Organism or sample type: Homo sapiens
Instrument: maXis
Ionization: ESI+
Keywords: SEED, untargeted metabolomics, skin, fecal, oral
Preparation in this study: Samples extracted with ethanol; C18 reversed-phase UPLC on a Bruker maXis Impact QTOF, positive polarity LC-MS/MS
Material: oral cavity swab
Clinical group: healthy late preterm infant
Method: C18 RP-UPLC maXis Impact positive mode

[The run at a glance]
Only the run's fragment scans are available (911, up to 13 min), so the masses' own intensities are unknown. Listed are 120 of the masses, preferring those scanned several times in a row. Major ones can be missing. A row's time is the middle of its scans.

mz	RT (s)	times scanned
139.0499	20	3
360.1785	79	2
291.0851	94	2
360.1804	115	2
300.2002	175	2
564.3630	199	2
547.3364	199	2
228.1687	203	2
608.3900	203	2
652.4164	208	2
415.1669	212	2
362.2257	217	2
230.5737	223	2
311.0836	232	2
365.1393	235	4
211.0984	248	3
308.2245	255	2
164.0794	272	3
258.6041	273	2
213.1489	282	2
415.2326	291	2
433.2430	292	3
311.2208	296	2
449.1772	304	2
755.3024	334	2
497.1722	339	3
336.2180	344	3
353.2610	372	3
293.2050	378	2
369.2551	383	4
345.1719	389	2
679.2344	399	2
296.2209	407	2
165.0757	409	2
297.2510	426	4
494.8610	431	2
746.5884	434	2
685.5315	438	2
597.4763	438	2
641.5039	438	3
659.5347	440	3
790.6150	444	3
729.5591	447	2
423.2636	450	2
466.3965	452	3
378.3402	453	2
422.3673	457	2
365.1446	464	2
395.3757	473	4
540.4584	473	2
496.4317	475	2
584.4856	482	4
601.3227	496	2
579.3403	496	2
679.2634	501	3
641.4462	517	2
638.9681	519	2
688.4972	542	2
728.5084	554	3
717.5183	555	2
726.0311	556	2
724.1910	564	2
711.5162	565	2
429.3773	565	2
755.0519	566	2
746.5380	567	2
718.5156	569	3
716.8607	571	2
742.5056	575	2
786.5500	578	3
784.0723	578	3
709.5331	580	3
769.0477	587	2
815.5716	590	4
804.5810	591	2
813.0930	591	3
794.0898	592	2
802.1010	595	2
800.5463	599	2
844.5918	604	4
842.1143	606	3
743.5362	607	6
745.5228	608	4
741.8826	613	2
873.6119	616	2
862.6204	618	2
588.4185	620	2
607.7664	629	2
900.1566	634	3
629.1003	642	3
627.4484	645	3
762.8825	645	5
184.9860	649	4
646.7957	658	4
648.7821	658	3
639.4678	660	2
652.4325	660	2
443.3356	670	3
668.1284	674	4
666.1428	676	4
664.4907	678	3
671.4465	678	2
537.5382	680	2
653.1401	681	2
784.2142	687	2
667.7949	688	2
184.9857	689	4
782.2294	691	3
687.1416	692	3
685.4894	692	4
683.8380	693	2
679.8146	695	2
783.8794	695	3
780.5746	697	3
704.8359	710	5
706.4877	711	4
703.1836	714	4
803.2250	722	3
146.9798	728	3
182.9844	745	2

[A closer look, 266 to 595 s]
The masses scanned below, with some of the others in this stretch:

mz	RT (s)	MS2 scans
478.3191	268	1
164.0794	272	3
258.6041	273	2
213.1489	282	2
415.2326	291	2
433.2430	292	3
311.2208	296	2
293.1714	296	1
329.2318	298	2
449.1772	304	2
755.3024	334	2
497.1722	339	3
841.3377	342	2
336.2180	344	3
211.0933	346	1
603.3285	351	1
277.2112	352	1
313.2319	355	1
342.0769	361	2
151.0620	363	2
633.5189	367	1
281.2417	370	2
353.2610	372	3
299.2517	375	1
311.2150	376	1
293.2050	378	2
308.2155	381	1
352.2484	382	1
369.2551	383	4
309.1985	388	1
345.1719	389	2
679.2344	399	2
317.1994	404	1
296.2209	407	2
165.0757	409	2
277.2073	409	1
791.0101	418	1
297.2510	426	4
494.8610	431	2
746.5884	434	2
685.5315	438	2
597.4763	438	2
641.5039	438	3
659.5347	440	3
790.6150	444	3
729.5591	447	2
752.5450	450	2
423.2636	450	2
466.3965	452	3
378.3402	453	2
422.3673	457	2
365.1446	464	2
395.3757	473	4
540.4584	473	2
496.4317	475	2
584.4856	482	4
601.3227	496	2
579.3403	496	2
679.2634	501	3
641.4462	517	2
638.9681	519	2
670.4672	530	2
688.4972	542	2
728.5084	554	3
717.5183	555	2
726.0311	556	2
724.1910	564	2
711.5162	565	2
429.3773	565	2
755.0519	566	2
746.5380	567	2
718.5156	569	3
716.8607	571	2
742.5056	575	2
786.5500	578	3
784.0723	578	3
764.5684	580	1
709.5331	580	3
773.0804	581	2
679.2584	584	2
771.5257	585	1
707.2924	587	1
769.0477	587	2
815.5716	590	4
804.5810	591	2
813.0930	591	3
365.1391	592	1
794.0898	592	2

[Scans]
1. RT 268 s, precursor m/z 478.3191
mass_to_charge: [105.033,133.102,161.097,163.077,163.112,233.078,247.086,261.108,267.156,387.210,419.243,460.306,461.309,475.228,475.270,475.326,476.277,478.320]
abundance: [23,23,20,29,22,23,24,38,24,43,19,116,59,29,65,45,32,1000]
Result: Mass differences fit H2O to 460.306, C3H9N to 419.243.

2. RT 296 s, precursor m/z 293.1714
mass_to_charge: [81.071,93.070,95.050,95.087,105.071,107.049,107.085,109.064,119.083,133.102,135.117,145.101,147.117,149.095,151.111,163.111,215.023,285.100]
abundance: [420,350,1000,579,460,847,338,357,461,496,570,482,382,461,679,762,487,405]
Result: Ranked ion formulas (unconfirmed): C12H25N2O6+ 0.18; C17H25O4+ 0.11. Fragments with one fitting formula: 95.087 C7H11+, 81.071 C6H9+.

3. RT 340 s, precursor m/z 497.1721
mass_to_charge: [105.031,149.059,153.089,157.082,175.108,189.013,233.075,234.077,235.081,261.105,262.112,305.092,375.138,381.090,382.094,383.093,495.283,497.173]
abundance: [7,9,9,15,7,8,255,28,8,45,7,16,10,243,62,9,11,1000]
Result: Best ion formula, uncertain: C25H30NaO9+. This scan alone may not settle the call.

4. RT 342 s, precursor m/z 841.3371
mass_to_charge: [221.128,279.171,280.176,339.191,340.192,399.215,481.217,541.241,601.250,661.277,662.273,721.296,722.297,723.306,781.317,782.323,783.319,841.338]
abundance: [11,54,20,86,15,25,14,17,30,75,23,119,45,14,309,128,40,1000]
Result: Mass differences fit C2H4O2 to 781.317, C6H12O6 to 661.277.

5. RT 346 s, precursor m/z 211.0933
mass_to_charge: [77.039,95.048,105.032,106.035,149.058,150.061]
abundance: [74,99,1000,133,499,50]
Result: [M+H]+ of C11H14O4, probably 2-(2-Hydroxyethoxy)ethyl benzoate, O=C(OCCOCCO)c1ccccc1. Likely class: Benzene and substituted derivatives.
Structure candidates for C11H14O4 [M+H]+, most likely first:
- 2-(2-Hydroxyethoxy)ethyl benzoate, O=C(OCCOCCO)c1ccccc1 75%
- something else 25%
Peaks:
- 77.039 = C6H5+ phenyl
- 95.048 = C6H7O+
- 105.032 = C7H5O+ benzoyl

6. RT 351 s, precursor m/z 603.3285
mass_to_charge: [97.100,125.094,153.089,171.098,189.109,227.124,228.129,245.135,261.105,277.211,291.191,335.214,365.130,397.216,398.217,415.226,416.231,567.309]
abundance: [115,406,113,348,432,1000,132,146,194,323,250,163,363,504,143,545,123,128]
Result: Best ion formula, uncertain: C30H49O12+. The selected precursor is its M+2 isotope peak.

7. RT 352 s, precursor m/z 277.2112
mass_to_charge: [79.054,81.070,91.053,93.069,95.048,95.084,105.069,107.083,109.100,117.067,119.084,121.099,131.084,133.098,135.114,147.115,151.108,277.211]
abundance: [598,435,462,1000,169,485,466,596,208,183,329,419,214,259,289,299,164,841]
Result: Best ion formula, uncertain: C16H30NaO2+.
Peaks:
- 81.070 = C6H9+
- 151.108 = C8H16NaO+
- 277.211 = C16H30NaO2+ (precursor)

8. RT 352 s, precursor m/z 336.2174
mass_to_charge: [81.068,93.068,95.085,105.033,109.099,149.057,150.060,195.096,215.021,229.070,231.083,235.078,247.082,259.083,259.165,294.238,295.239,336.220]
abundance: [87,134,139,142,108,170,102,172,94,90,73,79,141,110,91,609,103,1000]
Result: Unassigned.

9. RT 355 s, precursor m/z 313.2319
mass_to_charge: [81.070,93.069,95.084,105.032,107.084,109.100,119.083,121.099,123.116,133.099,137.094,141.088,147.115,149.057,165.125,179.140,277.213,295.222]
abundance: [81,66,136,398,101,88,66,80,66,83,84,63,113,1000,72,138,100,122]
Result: Mass differences fit H2O to 295.222, 2 H2O to 277.213.

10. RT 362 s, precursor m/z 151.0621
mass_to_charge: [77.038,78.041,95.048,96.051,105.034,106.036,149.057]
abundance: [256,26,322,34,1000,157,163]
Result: Ion C6H7N4O+, likely [M+H]+ of C6H6N4O; structure open. This scan alone may not settle the call.

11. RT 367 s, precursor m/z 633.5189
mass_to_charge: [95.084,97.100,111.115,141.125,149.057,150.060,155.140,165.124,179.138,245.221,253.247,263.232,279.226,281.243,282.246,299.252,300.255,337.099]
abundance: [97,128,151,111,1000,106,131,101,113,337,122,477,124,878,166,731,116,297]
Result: Fragments with one fitting formula: 111.115 C8H15+, 97.100 C7H13+.

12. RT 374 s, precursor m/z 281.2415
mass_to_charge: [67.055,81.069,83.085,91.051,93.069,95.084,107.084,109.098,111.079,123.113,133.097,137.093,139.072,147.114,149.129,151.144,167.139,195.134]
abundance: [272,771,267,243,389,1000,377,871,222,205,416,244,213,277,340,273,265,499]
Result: Fragments with one fitting formula: 67.055 C5H7+.

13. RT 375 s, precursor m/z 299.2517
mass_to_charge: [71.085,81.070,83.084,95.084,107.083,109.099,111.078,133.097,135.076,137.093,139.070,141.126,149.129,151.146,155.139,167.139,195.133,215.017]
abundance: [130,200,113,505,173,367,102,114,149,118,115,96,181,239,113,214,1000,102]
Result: Fragments with one fitting formula: 83.084 C6H11+, 71.085 C5H11+.

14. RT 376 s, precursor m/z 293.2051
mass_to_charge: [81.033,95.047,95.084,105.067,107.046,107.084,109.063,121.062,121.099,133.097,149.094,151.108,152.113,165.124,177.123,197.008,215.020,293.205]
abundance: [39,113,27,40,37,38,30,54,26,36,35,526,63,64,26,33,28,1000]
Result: Ranked ion formulas (unconfirmed): C13H29N2O5+ 0.69. Top candidate: [M+H]+ of C13H28N2O5. If C13H29N2O5+: fragments: 177.123 C7H17N2O3+, 165.124 C6H17N2O3+, 151.108 C5H15N2O3+, 149.094 C5H13N2O3+, 133.097 C5H13N2O2+, 121.099 C4H13N2O2+, 121.062 C3H9N2O3+, 109.063 C7H9O+, 107.084 C8H11+, 107.046 C2H7N2O3+, 105.067 C3H9N2O2+, 95.084 C7H11+, 95.047 C6H7O+, 81.033 C5H5O+.

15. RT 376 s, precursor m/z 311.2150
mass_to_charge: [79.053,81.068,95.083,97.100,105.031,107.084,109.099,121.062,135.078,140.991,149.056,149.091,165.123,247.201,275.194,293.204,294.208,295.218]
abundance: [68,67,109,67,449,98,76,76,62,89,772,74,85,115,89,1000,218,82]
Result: Mass differences fit H2O to 293.204, CH2O2 + H2O to 247.201. Fragments with one fitting formula: 97.100 C7H13+.

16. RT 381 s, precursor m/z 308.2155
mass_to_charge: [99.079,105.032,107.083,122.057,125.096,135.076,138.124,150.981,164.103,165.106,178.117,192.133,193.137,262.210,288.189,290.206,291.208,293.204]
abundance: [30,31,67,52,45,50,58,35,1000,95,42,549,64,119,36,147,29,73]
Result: Mass differences fit H2O to 290.206, CH2O2 to 262.210.

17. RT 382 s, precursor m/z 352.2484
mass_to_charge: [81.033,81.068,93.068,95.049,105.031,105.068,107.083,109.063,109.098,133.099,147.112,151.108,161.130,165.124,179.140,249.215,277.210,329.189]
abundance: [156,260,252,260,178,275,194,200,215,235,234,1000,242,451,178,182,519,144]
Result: Composition C20H34NO4+; not identified further. Some main peaks are unassigned, so the spectrum may be mixed.

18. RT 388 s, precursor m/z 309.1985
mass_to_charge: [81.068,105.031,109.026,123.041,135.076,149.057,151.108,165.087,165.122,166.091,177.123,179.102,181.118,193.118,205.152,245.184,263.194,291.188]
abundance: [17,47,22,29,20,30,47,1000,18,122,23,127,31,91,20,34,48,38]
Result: Ranked ion formulas (unconfirmed): C13H29N2O6+ 0.08.

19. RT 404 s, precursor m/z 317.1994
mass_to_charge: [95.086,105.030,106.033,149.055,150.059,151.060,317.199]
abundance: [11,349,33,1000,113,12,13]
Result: Best ion formula, uncertain: C16H29O6+. Possibly formed in the source. Some main peaks are unassigned, so the spectrum may be mixed.

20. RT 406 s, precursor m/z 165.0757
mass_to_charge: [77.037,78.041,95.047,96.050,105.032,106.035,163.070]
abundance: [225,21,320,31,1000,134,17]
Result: Ranked ion formulas (unconfirmed): C7H9N4O+ 0.26.

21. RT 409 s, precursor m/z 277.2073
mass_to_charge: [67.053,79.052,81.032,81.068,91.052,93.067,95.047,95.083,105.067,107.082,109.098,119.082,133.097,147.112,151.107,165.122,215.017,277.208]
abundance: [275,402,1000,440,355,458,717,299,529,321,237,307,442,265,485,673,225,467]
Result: No annotation.

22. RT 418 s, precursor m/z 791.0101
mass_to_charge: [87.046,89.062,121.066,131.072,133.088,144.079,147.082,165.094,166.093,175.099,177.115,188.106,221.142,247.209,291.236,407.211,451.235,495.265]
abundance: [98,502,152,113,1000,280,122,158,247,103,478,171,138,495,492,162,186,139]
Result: Fragments with one fitting formula: 89.062 C4H9O2+, 87.046 C4H7O2+.

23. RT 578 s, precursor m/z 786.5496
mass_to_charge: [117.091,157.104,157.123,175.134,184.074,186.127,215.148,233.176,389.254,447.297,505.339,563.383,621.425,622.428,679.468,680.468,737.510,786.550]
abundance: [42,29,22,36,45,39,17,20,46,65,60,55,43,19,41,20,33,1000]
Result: Probably PC O-36:6, C44H78NO7P, as [M+Na]+. Another ion of the same compound would help confirm this.
Peaks:
- 117.091 = C6H13O2+
- 157.123 = C9H17O2+
- 175.134 = C9H19O3+
- 233.176 = C12H25O4+
- 786.550 = C44H78NNaO7P+ (precursor)

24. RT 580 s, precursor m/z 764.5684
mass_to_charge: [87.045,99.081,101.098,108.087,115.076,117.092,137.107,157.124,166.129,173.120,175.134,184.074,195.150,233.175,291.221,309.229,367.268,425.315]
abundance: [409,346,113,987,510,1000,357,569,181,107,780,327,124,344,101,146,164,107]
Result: Appears at about the same time as scan 23, and together they fit one molecule, C44H78NO7P, as [M+Na]+ there and [M+H]+ here. Tentatively the lipid PC O-36:6 (C44H78NO7P, [M+H]+). This scan alone may not settle the call.
Peaks:
- 87.045 = C4H7O2+
- 99.081 = C6H11O+
- 101.098 = C6H13O+
- 115.076 = C6H11O2+
- 117.092 = C6H13O2+
- 157.124 = C9H17O2+
- 175.134 = C9H19O3+
- 233.175 = C12H25O4+
- 425.315 = C25H46O3P+

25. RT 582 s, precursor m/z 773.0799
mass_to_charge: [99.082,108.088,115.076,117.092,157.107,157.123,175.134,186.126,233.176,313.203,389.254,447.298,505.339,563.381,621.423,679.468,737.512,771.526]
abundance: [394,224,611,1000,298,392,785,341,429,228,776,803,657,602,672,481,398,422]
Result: Not annotated.

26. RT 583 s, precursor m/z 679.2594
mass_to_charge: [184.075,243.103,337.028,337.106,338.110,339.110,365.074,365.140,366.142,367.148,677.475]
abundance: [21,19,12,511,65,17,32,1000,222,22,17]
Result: Ranked ion formulas (unconfirmed): C33H43O15+ 0.40.

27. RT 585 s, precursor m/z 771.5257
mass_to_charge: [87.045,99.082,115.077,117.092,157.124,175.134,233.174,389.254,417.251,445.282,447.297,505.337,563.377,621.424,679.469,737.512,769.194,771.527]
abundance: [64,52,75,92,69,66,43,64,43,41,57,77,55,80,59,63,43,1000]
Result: Fragments with one fitting formula: 157.124 C9H17O2+, 87.045 C4H7O2+.

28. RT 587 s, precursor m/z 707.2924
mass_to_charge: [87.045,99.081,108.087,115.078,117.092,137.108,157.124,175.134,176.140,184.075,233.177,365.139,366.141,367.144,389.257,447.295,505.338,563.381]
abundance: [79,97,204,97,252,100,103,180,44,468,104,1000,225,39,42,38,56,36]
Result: Fragments with one fitting formula: 157.124 C9H17O2+, 87.045 C4H7O2+.

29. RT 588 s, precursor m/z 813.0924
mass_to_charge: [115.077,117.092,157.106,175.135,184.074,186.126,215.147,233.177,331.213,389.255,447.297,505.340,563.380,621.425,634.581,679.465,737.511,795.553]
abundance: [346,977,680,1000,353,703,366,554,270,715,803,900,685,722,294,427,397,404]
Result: Fragments with one fitting formula: 115.077 C6H11O2+.

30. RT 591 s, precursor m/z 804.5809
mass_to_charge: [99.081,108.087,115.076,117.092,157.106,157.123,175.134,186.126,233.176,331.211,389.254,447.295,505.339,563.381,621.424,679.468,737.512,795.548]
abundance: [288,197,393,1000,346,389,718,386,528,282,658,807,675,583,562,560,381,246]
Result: No annotation.

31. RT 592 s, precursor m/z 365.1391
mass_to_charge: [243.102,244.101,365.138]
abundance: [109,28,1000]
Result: Best ion formula, uncertain: C20H22NaO5+. This scan alone may not settle the call.

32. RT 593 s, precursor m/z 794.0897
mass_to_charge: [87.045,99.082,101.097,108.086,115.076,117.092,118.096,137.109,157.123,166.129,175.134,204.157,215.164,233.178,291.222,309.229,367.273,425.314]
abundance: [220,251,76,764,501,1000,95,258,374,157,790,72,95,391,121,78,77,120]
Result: Fragments with one fitting formula: 137.109 C8H13N2+, 87.045 C4H7O2+.

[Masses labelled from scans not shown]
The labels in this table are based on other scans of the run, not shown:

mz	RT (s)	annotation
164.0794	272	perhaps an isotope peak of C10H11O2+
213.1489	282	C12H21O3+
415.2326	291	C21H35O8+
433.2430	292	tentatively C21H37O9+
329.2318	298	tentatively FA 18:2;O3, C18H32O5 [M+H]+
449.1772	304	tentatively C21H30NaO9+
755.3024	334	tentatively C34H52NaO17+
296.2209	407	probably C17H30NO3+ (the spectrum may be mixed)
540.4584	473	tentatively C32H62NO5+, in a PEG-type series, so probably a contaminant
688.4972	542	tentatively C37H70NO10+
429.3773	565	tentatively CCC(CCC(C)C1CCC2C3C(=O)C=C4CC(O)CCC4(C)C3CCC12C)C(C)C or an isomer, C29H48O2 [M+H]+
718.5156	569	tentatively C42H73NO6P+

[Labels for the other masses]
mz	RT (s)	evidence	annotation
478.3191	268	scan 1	unknown
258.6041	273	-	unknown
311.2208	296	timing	probably [M+H-H2O]+ of the molecule that gives 329.2318 (tentatively FA 18:2;O3)
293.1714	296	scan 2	unknown
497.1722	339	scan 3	tentatively C25H30NaO9+
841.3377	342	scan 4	unknown
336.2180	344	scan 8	unknown
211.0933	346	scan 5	likely 2-(2-Hydroxyethoxy)ethyl benzoate, C11H14O4 [M+H]+, usually a lab contaminant
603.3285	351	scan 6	perhaps an isotope peak of C30H49O12+
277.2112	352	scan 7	tentatively C16H30NaO2+
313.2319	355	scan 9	unknown
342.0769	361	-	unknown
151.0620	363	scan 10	probably C6H6N4O [M+H]+
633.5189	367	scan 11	unknown
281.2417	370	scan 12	unknown
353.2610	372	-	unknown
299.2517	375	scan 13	unknown
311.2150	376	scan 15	unknown
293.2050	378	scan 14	unknown
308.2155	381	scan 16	unknown
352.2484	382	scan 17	probably C20H34NO4+ (the spectrum may be mixed)
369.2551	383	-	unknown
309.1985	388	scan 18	unknown
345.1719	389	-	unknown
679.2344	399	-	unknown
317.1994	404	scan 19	tentatively C16H29O6+ (the spectrum may be mixed)
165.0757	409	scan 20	unknown
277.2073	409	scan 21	unknown
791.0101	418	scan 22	unknown
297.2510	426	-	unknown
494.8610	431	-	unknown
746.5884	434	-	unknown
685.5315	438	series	probably an ethoxylated polymer, one of a series 44.026 Da apart in neutral mass
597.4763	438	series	probably an ethoxylated polymer, one of a series 44.026 Da apart in neutral mass
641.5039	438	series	probably an ethoxylated polymer, one of a series 44.026 Da apart in neutral mass
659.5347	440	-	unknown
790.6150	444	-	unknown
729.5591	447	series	probably an ethoxylated polymer, one of a series 44.026 Da apart in neutral mass
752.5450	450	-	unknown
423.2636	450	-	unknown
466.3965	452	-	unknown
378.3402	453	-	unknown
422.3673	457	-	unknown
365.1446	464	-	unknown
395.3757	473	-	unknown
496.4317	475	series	probably an ethoxylated polymer, one of a series 44.026 Da apart in neutral mass
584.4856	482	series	probably an ethoxylated polymer, one of a series 44.026 Da apart in neutral mass
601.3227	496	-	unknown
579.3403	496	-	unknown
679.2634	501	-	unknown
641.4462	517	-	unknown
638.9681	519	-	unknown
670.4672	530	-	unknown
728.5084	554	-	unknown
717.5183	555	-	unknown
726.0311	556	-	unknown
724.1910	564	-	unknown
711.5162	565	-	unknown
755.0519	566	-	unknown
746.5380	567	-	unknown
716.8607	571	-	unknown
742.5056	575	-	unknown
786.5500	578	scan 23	likely PC O-36:6, C44H78NO7P [M+Na]+
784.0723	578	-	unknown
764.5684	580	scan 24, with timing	probably [M+H]+ of the molecule that gives 786.5500 (likely PC O-36:6)
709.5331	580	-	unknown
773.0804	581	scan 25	unknown
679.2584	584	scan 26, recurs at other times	unknown (perhaps background, or a peak's tail)
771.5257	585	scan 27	unknown
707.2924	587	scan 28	unknown
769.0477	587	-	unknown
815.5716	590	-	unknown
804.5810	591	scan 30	unknown
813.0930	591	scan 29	unknown
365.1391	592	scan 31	tentatively C20H22NaO5+
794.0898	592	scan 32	unknown

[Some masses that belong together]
- At 298 s, 2 masses probably come from one molecule, tentatively FA 18:2;O3 (C18H32O5): 329.2318 [M+H]+ and 311.2208 [M+H-H2O]+.
- At 578 s, 2 masses probably come from one molecule, likely PC O-36:6 (C44H78NO7P): 786.5500 [M+Na]+ and 764.5684 [M+H]+.